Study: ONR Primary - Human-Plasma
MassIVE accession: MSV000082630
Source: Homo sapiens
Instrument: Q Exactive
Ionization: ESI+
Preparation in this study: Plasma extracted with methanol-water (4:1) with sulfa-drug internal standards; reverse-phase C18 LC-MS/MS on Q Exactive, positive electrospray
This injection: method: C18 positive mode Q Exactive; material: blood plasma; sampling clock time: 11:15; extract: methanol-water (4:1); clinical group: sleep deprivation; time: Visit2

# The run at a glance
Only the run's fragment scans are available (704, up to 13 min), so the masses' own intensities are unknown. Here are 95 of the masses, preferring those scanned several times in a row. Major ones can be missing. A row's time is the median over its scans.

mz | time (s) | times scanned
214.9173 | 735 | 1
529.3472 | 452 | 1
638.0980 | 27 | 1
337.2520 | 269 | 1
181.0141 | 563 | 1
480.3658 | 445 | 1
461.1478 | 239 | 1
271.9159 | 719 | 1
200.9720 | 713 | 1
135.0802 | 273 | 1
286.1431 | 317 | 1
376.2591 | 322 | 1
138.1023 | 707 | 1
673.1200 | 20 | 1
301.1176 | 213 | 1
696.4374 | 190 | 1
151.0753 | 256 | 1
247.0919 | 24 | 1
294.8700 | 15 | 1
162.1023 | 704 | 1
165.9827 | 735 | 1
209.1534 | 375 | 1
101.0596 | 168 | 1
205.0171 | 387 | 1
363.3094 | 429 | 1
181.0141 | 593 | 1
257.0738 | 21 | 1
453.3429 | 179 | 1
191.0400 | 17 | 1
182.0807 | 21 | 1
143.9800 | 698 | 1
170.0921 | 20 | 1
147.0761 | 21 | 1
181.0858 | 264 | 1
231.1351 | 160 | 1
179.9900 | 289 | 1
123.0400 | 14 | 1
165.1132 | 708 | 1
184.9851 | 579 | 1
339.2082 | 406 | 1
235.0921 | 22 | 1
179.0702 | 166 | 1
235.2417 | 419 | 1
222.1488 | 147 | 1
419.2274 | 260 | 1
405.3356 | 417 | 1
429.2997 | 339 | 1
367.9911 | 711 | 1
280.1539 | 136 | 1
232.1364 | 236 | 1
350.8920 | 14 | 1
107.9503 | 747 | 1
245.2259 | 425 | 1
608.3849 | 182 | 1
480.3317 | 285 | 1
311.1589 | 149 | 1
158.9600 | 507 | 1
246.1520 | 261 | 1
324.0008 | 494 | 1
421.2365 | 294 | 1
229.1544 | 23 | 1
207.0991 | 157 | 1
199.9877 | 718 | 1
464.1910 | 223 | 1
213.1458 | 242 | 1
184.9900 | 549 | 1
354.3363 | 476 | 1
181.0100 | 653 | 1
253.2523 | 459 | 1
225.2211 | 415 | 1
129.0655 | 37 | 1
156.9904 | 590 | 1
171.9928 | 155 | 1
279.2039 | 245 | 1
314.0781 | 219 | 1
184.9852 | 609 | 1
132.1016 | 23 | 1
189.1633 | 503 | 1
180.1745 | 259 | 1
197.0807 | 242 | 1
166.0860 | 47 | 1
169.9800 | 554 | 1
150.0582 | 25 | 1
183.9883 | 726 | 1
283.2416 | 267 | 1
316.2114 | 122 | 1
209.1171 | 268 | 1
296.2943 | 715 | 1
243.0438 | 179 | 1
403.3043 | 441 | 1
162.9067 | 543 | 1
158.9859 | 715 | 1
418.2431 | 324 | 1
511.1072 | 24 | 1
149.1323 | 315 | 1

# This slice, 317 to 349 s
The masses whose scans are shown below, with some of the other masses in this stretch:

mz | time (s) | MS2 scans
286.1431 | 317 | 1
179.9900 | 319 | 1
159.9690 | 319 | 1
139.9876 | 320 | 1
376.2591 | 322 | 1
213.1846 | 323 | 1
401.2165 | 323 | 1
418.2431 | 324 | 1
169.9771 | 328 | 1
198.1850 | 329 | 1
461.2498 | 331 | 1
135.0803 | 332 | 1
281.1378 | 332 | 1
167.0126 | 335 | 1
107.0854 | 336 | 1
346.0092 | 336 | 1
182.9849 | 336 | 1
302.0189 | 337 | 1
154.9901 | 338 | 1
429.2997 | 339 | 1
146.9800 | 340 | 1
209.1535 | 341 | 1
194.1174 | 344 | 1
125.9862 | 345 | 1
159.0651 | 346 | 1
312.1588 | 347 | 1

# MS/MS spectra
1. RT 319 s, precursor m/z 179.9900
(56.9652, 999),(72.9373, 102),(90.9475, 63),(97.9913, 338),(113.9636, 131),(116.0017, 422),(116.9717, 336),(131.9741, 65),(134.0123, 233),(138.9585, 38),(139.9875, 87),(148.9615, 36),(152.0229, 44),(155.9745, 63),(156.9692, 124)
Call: Reads as inorganic or metal-containing ion. Confidence 0.80.

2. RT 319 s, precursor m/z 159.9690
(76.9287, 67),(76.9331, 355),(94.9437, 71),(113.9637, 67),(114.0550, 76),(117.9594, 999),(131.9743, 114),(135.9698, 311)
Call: Reads as inorganic or metal-containing ion. Confidence 0.80.

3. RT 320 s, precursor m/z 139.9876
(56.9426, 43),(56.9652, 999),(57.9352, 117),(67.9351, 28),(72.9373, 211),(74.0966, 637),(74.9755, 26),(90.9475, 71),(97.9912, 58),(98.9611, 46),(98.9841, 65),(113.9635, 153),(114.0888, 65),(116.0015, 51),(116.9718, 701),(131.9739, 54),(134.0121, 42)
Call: Reads as inorganic or metal-containing ion. Confidence 0.80.

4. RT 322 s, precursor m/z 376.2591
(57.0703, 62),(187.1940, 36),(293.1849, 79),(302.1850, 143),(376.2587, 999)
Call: Ion formula probably C21H34N3O3+. Confidence 0.64.
Annotated peaks: 57.0703: C4H9+; 293.1849: C16H25N2O3+; 302.1850: C17H24N3O2+; 376.2587: C21H34N3O3+ (precursor)
Possible structures for C21H33N3O3 [M+H]+ (probability): CCCCOCCCNC(=O)C(=O)N1CCN(c2cccc(C)c2C)CC1, p=22%; CC(C)(C)C(=O)Nc1cc(NC(=O)C(C)(C)C)cc(NC(=O)C(C)(C)C)c1, p=6%; none of these, p=72%

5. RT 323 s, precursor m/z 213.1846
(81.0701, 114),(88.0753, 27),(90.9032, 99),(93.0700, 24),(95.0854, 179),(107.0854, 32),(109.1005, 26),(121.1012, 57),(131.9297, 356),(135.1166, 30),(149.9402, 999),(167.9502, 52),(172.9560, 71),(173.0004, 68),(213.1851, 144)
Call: Likely formula C13H24O2 ([M+H]+, ion C13H25O2+). Much of the strong signal is not assigned to this ion.

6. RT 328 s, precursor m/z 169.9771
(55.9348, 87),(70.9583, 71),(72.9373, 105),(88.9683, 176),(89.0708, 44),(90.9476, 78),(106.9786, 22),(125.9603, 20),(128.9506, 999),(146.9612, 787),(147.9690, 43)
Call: Reads as inorganic or metal-containing ion. Confidence 0.80.

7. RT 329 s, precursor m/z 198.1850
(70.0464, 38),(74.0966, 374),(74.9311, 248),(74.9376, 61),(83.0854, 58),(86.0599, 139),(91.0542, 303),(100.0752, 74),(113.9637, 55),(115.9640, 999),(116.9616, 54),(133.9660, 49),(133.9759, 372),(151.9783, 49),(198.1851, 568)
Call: Composition C12H24NO+; not identified further. This scan alone may not settle the call. Much of the strong signal is not assigned to this ion.

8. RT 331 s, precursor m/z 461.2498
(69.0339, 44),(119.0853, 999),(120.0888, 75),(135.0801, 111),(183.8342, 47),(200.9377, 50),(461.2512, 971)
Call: Ion formula probably C24H38NaO7+. This scan alone may not settle the call. Confidence 0.71.
Annotated peaks: 69.0339: C4H5O+; 119.0853: C9H11+; 135.0801: C9H11O+; 461.2512: C24H38NaO7+ (precursor)

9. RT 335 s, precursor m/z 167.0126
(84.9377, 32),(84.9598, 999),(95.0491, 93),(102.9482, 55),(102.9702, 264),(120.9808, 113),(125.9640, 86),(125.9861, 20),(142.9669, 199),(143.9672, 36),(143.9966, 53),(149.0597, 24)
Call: Reads as inorganic or metal-containing ion. Confidence 0.80.

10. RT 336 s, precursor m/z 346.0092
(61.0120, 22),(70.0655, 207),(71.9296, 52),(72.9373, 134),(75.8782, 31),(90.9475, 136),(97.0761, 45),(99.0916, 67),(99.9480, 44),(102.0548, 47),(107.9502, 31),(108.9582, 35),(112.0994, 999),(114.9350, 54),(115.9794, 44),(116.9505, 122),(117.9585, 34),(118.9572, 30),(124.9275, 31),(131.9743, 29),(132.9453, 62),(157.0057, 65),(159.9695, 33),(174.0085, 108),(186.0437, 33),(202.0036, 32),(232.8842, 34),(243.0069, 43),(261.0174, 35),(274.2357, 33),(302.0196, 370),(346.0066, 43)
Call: Likely iron adduct ion: FeC10H14N2O8+. Confidence 0.67.

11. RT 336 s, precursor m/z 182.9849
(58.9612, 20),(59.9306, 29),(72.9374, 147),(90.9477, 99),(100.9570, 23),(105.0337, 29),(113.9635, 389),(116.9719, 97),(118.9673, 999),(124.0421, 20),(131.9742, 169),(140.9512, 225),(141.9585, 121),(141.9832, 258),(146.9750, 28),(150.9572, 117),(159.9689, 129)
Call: Reads as inorganic or metal-containing ion. Confidence 0.80.

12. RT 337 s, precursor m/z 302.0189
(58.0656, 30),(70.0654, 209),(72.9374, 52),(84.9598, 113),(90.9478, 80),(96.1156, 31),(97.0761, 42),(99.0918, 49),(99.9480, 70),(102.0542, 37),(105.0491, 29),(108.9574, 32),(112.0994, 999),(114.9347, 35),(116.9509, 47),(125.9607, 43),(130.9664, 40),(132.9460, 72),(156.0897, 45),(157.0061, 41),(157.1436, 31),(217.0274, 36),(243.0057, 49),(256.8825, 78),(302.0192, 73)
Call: Reads as inorganic or metal-containing ion. This scan alone may not settle the call. Confidence 0.78.

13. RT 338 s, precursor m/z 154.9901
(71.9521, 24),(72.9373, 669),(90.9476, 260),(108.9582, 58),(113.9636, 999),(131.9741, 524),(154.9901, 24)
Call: Reads as inorganic or metal-containing ion. Confidence 0.80.

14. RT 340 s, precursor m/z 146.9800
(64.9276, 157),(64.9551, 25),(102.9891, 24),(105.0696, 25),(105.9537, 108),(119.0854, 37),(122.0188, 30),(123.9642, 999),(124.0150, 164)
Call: Reads as inorganic or metal-containing ion. This scan alone may not settle the call. Confidence 0.78.

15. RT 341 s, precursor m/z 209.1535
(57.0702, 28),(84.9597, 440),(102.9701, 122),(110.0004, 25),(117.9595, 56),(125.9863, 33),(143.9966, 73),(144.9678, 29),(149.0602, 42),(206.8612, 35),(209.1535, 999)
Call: Ion formula probably C13H21O2+. This scan alone may not settle the call.

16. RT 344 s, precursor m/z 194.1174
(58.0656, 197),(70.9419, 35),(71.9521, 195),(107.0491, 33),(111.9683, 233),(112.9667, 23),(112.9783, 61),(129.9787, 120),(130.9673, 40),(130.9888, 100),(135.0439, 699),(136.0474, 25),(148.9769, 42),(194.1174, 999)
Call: Likely formula C11H16NO2 ([M]+, ion C11H16NO2+). Confidence 0.81.
Annotated peaks: 58.0656: C3H8N+; 107.0491: C7H7O+; 135.0439: C8H7O2+; 194.1174: C11H16NO2+ (precursor)
Possible structures for C11H16NO2 [M]+ (probability): (4-carboxyphenyl)methyl-trimethylazanium, C[N+](C)(C)Cc1ccc(C(=O)O)cc1, p=48%; (3-carboxyphenyl)methyl-trimethylazanium, C[N+](C)(C)Cc1cccc(C(=O)O)c1, p=3%; none of these, p=49%

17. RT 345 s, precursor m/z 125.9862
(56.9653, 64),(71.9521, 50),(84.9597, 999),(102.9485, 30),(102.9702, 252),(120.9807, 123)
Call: Likely calcium adduct ion: CaC3H4NO2+. Confidence 0.65.

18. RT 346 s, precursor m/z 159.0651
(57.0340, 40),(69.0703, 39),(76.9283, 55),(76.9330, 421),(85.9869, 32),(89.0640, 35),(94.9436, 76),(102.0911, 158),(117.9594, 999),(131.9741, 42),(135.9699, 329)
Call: Reads as inorganic or metal-containing ion. Confidence 0.80.

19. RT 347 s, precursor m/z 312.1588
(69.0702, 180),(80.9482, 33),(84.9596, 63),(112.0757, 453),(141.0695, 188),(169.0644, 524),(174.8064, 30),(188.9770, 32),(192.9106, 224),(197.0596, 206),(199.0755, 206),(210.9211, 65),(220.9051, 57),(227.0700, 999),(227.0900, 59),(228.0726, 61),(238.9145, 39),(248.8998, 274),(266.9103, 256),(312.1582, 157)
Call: [M+H]+ of C19H21NO3; best candidate, uncertain: Piperettine, O=C(C=CC=CC=Cc1ccc2c(c1)OCO2)N1CCCCC1. Confidence 0.68. Likely class: Benzodioxoles.
Annotated peaks: 69.0702: C5H9+; 112.0757: C6H10NO+; 141.0695: C11H9+; 169.0644: C12H9O+; 197.0596: C13H9O2+; 199.0755: C13H11O2+; 227.0700: C14H11O3+; 312.1582: C19H22NO3+ (precursor)
Possible structures for C19H21NO3 [M+H]+ (probability): Piperettine, O=C(C=CC=CC=Cc1ccc2c(c1)OCO2)N1CCCCC1, p=68%; none of these, p=32%

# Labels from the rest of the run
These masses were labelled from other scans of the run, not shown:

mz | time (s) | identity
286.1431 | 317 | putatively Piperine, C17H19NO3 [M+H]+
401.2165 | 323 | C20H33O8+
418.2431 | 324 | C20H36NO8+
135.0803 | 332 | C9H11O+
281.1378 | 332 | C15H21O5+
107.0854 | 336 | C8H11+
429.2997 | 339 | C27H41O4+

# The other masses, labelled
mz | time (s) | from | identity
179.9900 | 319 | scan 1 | probably an inorganic or metal-containing ion
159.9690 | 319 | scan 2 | probably an inorganic or metal-containing ion
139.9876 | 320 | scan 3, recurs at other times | probably an inorganic or metal-containing ion (perhaps background, or a peak's tail)
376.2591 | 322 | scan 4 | tentatively C21H34N3O3+
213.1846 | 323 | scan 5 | probably C13H24O2 [M+H]+ (the spectrum may be mixed)
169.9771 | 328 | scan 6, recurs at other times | probably an inorganic or metal-containing ion (perhaps background, or a peak's tail)
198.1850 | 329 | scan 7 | probably C12H24NO+ (the spectrum may be mixed)
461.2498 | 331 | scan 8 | tentatively C24H38NaO7+
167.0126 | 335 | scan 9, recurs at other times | probably an inorganic or metal-containing ion (perhaps background, or a peak's tail)
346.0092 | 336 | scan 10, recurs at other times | probably an iron adduct ion (perhaps background, or a peak's tail)
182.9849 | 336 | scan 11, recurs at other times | probably an inorganic or metal-containing ion (perhaps background, or a peak's tail)
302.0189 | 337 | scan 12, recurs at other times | probably an inorganic or metal-containing ion (perhaps background, or a peak's tail)
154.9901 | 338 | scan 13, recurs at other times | probably an inorganic or metal-containing ion (perhaps background, or a peak's tail)
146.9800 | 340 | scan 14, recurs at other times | probably an inorganic or metal-containing ion (perhaps background, or a peak's tail)
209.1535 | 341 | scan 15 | tentatively C13H21O2+
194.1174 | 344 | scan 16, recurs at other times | probably C11H16NO2 [M]+ (perhaps background, or a peak's tail)
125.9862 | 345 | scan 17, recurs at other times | probably a calcium adduct ion (perhaps background, or a peak's tail)
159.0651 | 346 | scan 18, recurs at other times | probably an inorganic or metal-containing ion (perhaps background, or a peak's tail)
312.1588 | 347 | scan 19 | tentatively Piperettine, C19H21NO3 [M+H]+